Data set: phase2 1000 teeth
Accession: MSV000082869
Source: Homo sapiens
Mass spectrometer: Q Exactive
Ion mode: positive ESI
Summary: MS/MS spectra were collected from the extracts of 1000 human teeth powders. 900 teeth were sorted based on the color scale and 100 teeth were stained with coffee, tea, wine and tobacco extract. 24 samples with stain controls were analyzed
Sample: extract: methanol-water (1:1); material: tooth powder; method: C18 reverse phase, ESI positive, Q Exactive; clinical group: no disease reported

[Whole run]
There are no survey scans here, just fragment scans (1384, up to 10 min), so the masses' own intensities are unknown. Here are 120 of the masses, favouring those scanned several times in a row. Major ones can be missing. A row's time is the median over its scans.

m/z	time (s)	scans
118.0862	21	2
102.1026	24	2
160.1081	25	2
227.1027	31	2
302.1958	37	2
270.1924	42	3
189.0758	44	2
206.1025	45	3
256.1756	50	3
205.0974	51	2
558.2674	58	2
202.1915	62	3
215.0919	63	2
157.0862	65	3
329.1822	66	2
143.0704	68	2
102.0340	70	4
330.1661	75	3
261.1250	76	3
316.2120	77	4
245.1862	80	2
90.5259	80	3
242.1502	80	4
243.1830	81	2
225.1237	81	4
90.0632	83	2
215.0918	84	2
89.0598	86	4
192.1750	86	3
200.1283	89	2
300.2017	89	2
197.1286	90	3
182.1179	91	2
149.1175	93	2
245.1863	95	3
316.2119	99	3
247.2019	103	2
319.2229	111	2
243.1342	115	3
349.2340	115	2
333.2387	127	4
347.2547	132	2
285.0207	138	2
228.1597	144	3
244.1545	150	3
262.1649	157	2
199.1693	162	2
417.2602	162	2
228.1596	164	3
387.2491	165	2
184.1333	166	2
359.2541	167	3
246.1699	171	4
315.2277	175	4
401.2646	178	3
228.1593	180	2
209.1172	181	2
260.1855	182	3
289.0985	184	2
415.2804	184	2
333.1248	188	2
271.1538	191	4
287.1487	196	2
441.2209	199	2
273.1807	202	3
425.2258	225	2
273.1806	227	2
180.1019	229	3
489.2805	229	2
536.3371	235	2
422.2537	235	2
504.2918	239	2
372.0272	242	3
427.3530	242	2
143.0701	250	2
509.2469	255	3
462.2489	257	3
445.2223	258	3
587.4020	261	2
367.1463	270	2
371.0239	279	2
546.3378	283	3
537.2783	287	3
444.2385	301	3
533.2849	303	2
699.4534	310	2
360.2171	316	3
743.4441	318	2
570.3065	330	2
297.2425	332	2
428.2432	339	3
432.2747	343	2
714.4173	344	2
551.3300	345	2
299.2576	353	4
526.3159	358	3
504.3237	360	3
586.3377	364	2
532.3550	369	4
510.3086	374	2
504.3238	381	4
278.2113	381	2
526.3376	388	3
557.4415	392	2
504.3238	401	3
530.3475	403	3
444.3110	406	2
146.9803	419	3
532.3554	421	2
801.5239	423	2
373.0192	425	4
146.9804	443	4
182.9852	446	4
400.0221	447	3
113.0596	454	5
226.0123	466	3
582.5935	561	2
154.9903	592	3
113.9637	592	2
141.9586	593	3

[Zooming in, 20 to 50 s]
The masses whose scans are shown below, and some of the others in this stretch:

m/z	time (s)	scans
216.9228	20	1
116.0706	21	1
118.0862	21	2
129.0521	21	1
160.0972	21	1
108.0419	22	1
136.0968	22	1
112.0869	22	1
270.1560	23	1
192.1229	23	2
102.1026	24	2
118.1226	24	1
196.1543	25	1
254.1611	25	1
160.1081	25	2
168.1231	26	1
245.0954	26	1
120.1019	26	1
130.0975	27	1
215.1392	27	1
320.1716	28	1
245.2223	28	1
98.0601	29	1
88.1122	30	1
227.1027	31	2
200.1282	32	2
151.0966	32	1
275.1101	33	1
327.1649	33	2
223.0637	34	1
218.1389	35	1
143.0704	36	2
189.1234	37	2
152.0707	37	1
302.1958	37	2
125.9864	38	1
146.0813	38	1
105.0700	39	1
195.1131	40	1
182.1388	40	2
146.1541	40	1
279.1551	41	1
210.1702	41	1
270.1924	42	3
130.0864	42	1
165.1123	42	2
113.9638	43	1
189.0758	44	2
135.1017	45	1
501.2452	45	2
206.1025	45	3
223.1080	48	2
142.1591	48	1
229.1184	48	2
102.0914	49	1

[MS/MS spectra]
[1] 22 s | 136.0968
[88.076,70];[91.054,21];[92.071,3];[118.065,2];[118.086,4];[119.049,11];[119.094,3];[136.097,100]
C5H14NO3+; most likely C5H13NO3 as [M+H]+. No structure assigned. Estimated probability 0.73.
Fragment ions:
- 88.076: C4H10NO+
- 118.086: C5H12NO2+
- 136.097: C5H14NO3+ (precursor)

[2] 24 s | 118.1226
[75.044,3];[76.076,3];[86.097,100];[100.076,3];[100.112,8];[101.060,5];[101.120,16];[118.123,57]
C6H16NO+; most likely C6H15NO as [M+H]+. No structure assigned. Estimated probability 0.76.
Fragment ions:
- 86.097: C5H12N+
- 100.112: C6H14N+
- 118.123: C6H16NO+ (precursor)
Chance of each structure for C6H15NO [M+H]+:
- 0.23 N,N-diethylethanamine oxide, CC[N+]([O-])(CC)CC
- 0.06 N-propylpropan-1-amine oxide, CCC[NH+]([O-])CCC
- 0.71 something else

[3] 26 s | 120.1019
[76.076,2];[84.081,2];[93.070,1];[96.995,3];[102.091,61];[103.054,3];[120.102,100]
C5H14NO2+; most likely C5H13NO2 as [M+H]+. No structure assigned. Estimated probability 0.82.
Fragment ions:
- 102.091: C5H12NO+
- 120.102: C5H14NO2+ (precursor)
Chance of each structure for C5H13NO2 [M+H]+:
- 0.24 Methyldiethanolamine, CN(CCO)CCO
- 0.76 something else

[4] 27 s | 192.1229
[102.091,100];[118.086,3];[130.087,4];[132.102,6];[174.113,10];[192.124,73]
C8H18NO4+; most likely C8H17NO4 as [M+H]+. No structure assigned. Estimated probability 0.88. Class: Carboxylic acids and derivatives.
Fragment ions:
- 102.091: C5H12NO+
- 130.087: C6H12NO2+
- 132.102: C6H14NO2+
- 174.113: C8H16NO3+
- 192.124: C8H18NO4+ (precursor)
Chance of each structure for C8H17NO4 [M+H]+:
- 0.12 3-[2-[2-hydroxyethyl(methyl)amino]ethoxy]propanoic acid, CN(CCO)CCOCCC(=O)O
- 0.88 something else

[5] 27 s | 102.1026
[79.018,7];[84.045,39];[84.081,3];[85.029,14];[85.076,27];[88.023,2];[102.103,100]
C4H12N3+; most likely C4H11N3 as [M+H]+. No structure assigned.

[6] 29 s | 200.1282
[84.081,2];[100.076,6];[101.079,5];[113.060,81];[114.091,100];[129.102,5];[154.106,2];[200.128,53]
C10H18NO3+; most likely C10H17NO3 as [M+H]+. No structure assigned. Estimated probability 0.90.
Fragment ions:
- 100.076: C5H10NO+
- 113.060: C6H9O2+
- 114.091: C6H12NO+
- 200.128: C10H18NO3+ (precursor)
Chance of each structure for C10H17NO3 [M+H]+:
- 0.15 2-morpholin-4-ylethyl 2-methylprop-2-enoate, C=C(C)C(=O)OCCN1CCOCC1
- 0.10 2-morpholin-4-ylethyl but-2-enoate, CC=CC(=O)OCCN1CCOCC1
- 0.75 something else

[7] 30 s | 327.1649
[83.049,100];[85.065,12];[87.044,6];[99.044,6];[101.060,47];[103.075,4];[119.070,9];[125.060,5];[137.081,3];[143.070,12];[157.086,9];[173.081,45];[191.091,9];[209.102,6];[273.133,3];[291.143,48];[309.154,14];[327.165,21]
C13H27O9+; most likely C13H26O9 as [M+H]+. No structure assigned. Estimated probability 0.90.
Fragment ions:
- 83.049: C5H7O+
- 85.065: C5H9O+
- 87.044: C4H7O2+
- 99.044: C5H7O2+
- 101.060: C5H9O2+
- 119.070: C5H11O3+
- 125.060: C7H9O2+
- 143.070: C7H11O3+
- 157.086: C8H13O3+
- 173.081: C8H13O4+
- 191.091: C8H15O5+
- 209.102: C8H17O6+
- 291.143: C13H23O7+
- 309.154: C13H25O8+
- 327.165: C13H27O9+ (precursor)

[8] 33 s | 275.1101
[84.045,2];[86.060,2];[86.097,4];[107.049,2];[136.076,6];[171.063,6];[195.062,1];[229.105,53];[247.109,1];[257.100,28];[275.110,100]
Best ion formula, uncertain: C10H20NaO7+. Estimated probability 0.65.
Fragment ions:
- 107.049: C7H7O+
- 171.063: C6H12NaO4+
- 229.105: C9H18NaO5+
- 257.100: C10H18NaO6+
- 275.110: C10H20NaO7+ (precursor)

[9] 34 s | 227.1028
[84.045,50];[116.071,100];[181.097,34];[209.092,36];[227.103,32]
[M+H]+ of C10H14N2O4; a weak lead is PyroGlu-Pro, O=C1CCC(C(=O)N2CCCC2C(=O)O)N1 or something close to it. Estimated probability 0.53. Class: Carboxylic acids and derivatives.
Fragment ions:
- 84.045: C4H6NO+
- 116.071: C5H10NO2+
- 181.097: C9H13N2O2+
- 209.092: C10H13N2O3+
- 227.103: C10H15N2O4+ (precursor)

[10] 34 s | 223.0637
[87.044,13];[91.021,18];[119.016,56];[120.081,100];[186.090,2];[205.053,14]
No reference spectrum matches. No formula scored well. Neutral losses: H2O to 205.053, C5H8O4 to 91.021. Small ions: 120.081 C8H10N+, 87.044 C4H7O2+.

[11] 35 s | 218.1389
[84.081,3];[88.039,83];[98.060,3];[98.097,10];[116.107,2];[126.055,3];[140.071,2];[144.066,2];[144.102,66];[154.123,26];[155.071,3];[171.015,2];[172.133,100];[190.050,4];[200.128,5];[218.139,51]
Level 3: related to the [M+H]+ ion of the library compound, CCCCNC(CO)C(=O)O, with +C3H4O (+56.0262 Da). Likely C10H19NO4, observed as [M+H]+. The link is tentative.
Fragment ions:
- 88.039: C3H6NO2+
- 98.097: C6H12N+
- 116.107: C6H14NO+
- 144.066: C6H10NO3+
- 144.102: C7H14NO2+
- 154.123: C9H16NO+
- 172.133: C9H18NO2+
- 200.128: C10H18NO3+
- 218.139: C10H20NO4+ (precursor)

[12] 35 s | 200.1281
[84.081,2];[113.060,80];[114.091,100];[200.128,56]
C10H18NO3+; most likely C10H17NO3 as [M+H]+. No structure assigned. Estimated probability 0.90.
Fragment ions:
- 113.060: C6H9O2+
- 114.091: C6H12NO+
- 200.128: C10H18NO3+ (precursor)
Chance of each structure for C10H17NO3 [M+H]+:
- 0.15 2-morpholin-4-ylethyl 2-methylprop-2-enoate, C=C(C)C(=O)OCCN1CCOCC1
- 0.10 2-morpholin-4-ylethyl but-2-enoate, CC=CC(=O)OCCN1CCOCC1
- 0.75 something else

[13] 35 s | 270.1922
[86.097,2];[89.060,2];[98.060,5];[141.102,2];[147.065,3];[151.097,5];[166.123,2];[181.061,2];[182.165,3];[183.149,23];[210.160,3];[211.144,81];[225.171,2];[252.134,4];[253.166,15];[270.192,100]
[M+H]+ of C12H23N5O2; a weak lead is cyclo(L-Leu-Arg), CC(C)CC1NC(=O)C(CCCNC(=N)N)NC1=O or something close to it. Estimated probability 0.51. Class: Carboxylic acids and derivatives.
Fragment ions:
- 98.060: C5H8NO+
- 183.149: C10H19N2O+
- 211.144: C11H19N2O2+
- 253.166: C12H21N4O2+
- 270.192: C12H24N5O2+ (precursor)
Chance of each structure for C12H23N5O2 [M+H]+:
- 0.42 cyclo(L-Leu-Arg), CC(C)CC1NC(=O)C(CCCNC(=N)N)NC1=O
- 0.08 CCC(C)C1NC(=O)C(CCCNC(=N)N)NC1=O (in silico)
- 0.50 something else

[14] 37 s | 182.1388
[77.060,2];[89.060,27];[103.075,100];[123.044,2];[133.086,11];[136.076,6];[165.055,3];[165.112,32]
[M+NH4]+ of C7H16O4, probably Triethylene glycol monomethyl ether, COCCOCCOCCO. Estimated probability 0.80. Class: Organooxygen compounds.
Fragment ions:
- 89.060: C4H9O2+
- 103.075: C5H11O2+ (piece *CCOCCOC)
- 133.086: C6H13O3+
- 165.112: C7H17O4+
Chance of each structure for C7H16O4 [M+NH4]+:
- 0.80 Triethylene glycol monomethyl ether, COCCOCCOCCO
- 0.20 something else

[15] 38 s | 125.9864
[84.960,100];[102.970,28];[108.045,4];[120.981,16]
Reads as calcium adduct ion (CaC3H4NO2+). Estimated probability 0.65.

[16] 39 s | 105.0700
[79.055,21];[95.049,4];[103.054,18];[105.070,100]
Ion formula C8H9+; adduct and structure open.

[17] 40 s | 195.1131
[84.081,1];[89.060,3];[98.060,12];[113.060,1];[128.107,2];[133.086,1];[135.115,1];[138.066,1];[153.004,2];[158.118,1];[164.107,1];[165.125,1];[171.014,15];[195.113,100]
Best ion formula, uncertain: C10H15N2O2+. Estimated probability 0.71.
Fragment ions:
- 84.081: C5H10N+
- 98.060: C5H8NO+
- 113.060: C6H9O2+
- 128.107: C7H14NO+
- 195.113: C10H15N2O2+ (precursor)

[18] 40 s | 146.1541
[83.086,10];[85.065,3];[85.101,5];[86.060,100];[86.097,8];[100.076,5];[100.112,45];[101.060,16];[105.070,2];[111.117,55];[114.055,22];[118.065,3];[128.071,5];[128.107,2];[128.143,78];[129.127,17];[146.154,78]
C8H20NO+; most likely C8H19NO as [M+H]+. No structure assigned. Estimated probability 0.96.
Fragment ions:
- 83.086: C6H11+
- 85.101: C6H13+
- 86.097: C5H12N+
- 100.112: C6H14N+
- 111.117: C8H15+
- 128.143: C8H18N+
- 129.127: C8H17O+
- 146.154: C8H20NO+ (precursor)
Chance of each structure for C8H19NO [M+H]+:
- 0.11 8-aminooctan-1-ol, NCCCCCCCCO
- 0.89 something else

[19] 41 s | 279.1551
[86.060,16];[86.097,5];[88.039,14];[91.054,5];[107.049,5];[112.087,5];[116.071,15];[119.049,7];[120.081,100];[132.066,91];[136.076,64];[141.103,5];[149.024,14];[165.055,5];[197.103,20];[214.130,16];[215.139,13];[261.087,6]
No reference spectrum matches. Candidate ion formulas, none certain: C11H23N2O6+, score 0.46. Neutral losses: CH2O2 + H2O to 215.139. Small ions: 132.066 C5H10NO3+, 116.071 C5H10NO2+, 88.039 C3H6NO2+, 86.097 C5H12N+, 86.060 C4H8NO+.

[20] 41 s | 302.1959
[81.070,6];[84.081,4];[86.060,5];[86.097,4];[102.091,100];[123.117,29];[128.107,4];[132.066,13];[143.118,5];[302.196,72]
[M+H]+ of C15H27NO5; best candidate, uncertain: CC1(C)CC(OC(=O)CCC(=O)O)CC(C)(C)N1CCO. Estimated probability 0.56.
Fragment ions:
- 81.070: C6H9+
- 84.081: C5H10N+
- 86.060: C4H8NO+
- 86.097: C5H12N+
- 102.091: C5H12NO+
- 123.117: C9H15+
- 128.107: C7H14NO+
- 132.066: C5H10NO3+
- 302.196: C15H28NO5+ (precursor)
Chance of each structure for C15H27NO5 [M+H]+:
- 0.56 CC1(C)CC(OC(=O)CCC(=O)O)CC(C)(C)N1CCO
- 0.07 CC1(C)CC(O)CC(C)(C)N1CCOC(=O)CCC(=O)O
- 0.03 CCON1C(C)(C)CC(OC(=O)CCC(=O)O)CC1(C)C
- 0.34 something else

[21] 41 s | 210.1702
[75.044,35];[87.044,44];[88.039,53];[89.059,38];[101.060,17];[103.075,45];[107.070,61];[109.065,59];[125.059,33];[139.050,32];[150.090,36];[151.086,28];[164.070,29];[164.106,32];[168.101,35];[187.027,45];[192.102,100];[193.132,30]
Ion formula C9H24NO4+; adduct and structure open. A better scan would help confirm this.

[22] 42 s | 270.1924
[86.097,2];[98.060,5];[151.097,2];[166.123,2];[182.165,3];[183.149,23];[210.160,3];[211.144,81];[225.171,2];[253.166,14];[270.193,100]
[M+H]+ of C12H23N5O2; a weak lead is cyclo(L-Leu-Arg), CC(C)CC1NC(=O)C(CCCNC(=N)N)NC1=O or something close to it. Estimated probability 0.51. Class: Carboxylic acids and derivatives.
Fragment ions:
- 98.060: C5H8NO+
- 183.149: C10H19N2O+
- 211.144: C11H19N2O2+
- 253.166: C12H21N4O2+
- 270.193: C12H24N5O2+ (precursor)
Chance of each structure for C12H23N5O2 [M+H]+:
- 0.36 cyclo(L-Leu-Arg), CC(C)CC1NC(=O)C(CCCNC(=N)N)NC1=O
- 0.08 CCC(C)C1NC(=O)C(CCCNC(=N)N)NC1=O (in silico)
- 0.56 something else

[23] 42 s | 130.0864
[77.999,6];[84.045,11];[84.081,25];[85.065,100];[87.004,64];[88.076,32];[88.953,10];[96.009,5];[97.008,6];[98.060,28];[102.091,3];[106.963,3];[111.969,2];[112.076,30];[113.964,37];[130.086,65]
C6H12NO2+; most likely C6H11NO2 as [M+H]+. No structure assigned. Estimated probability 0.73.
Fragment ions:
- 84.045: C4H6NO+
- 84.081: C5H10N+
- 85.065: C5H9O+
- 88.076: C4H10NO+
- 98.060: C5H8NO+
- 112.076: C6H10NO+
- 130.086: C6H12NO2+ (precursor)

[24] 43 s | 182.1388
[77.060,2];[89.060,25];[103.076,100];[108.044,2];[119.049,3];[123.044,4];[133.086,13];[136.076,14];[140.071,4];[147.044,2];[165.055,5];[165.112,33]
[M+NH4]+ of C7H16O4, probably Triethylene glycol monomethyl ether, COCCOCCOCCO. Estimated probability 0.80.
Fragment ions:
- 89.060: C4H9O2+
- 103.076: C5H11O2+ (piece *CCOCCOC)
- 133.086: C6H13O3+
- 165.112: C7H17O4+
Chance of each structure for C7H16O4 [M+NH4]+:
- 0.80 Triethylene glycol monomethyl ether, COCCOCCOCCO
- 0.20 something else

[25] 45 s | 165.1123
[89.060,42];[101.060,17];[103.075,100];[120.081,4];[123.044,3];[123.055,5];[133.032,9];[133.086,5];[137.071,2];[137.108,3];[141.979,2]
Comes out with scan 14, and together they fit one molecule, C7H16O4, as [M+NH4]+ there and [M+H]+ here. [M+H]+ of C7H16O4, probably Triethylene glycol monomethyl ether, COCCOCCOCCO. Estimated probability 0.85. Class: Organooxygen compounds.
Fragment ions:
- 89.060: C4H9O2+
- 101.060: C5H9O2+
- 103.075: C5H11O2+ (piece *CCOCCOC)
- 133.086: C6H13O3+
Chance of each structure for C7H16O4 [M+H]+:
- 0.85 Triethylene glycol monomethyl ether, COCCOCCOCCO
- 0.15 something else

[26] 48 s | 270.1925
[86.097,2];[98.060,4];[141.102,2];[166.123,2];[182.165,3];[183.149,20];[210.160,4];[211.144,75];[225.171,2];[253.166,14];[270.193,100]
[M+H]+ of C12H23N5O2; a weak lead is cyclo(L-Leu-Arg), CC(C)CC1NC(=O)C(CCCNC(=N)N)NC1=O or something close to it. Estimated probability 0.51. Class: Carboxylic acids and derivatives.
Fragment ions:
- 98.060: C5H8NO+
- 183.149: C10H19N2O+
- 210.160: C11H20N3O+
- 211.144: C11H19N2O2+
- 253.166: C12H21N4O2+
- 270.193: C12H24N5O2+ (precursor)
Chance of each structure for C12H23N5O2 [M+H]+:
- 0.36 cyclo(L-Leu-Arg), CC(C)CC1NC(=O)C(CCCNC(=N)N)NC1=O
- 0.08 CCC(C)C1NC(=O)C(CCCNC(=N)N)NC1=O (in silico)
- 0.56 something else

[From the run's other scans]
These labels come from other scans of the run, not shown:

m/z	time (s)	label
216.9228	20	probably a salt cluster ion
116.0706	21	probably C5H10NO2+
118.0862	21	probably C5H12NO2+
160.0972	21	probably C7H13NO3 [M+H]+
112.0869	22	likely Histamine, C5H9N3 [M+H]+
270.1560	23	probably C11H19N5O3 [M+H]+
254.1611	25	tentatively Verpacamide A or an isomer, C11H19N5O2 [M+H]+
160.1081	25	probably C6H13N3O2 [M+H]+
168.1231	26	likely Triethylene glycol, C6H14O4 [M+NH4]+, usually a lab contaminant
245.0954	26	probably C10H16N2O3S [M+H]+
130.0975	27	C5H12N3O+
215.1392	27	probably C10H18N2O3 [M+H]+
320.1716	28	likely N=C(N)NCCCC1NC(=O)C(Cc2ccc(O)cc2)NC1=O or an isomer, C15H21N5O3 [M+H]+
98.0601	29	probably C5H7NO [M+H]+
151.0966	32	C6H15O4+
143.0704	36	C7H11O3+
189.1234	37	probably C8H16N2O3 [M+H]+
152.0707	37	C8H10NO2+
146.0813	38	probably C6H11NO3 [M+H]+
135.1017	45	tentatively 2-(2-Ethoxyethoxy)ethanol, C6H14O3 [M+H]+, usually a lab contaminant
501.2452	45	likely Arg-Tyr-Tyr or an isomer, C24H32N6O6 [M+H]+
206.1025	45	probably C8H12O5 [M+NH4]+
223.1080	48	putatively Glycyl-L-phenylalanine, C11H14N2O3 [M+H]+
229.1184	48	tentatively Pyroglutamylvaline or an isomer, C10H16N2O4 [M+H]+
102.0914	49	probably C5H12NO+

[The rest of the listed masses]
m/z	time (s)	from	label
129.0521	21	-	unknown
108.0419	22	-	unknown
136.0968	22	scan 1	probably C5H13NO3 [M+H]+
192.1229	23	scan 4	probably C8H17NO4 [M+H]+
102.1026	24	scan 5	probably C4H11N3 [M+H]+
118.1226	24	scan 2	probably C6H15NO [M+H]+
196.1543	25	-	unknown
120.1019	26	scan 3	probably C5H13NO2 [M+H]+
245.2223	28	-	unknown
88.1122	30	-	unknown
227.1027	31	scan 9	tentatively PyroGlu-Pro or an isomer, C10H14N2O4 [M+H]+
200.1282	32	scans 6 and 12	probably C10H17NO3 [M+H]+
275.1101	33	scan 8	tentatively C10H20NaO7+
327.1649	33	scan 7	probably C13H26O9 [M+H]+
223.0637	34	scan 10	unknown
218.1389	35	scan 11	probably C10H19NO4 [M+H]+
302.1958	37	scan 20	tentatively CC1(C)CC(OC(=O)CCC(=O)O)CC(C)(C)N1CCO, C15H27NO5 [M+H]+, usually a lab contaminant
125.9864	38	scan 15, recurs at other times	probably a calcium adduct ion (perhaps background, or a peak's tail)
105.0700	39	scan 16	probably C8H9+
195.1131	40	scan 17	tentatively C10H15N2O2+
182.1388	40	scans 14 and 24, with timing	probably [M+NH4]+ of the molecule that gives 165.1123 (likely Triethylene glycol monomethyl ether), usually a lab contaminant
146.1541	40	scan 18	probably C8H19NO [M+H]+
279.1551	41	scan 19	unknown
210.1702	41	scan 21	probably C9H24NO4+
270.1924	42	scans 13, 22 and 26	tentatively cyclo(L-Leu-Arg) or an isomer, C12H23N5O2 [M+H]+
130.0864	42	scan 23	probably C6H11NO2 [M+H]+
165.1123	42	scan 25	likely Triethylene glycol monomethyl ether, C7H16O4 [M+H]+, usually a lab contaminant
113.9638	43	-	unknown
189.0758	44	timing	probably [M+H]+ of the molecule that gives 206.1025 (C8H12O5)
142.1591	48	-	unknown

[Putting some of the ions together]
- At 42 s, 2 masses probably come from one molecule, likely Triethylene glycol monomethyl ether (C7H16O4), usually a lab contaminant: 165.1123 [M+H]+ and 182.1388 [M+NH4]+.
- At 45 s, 2 masses probably come from one molecule, C8H12O5: 206.1025 [M+NH4]+ and 189.0758 [M+H]+.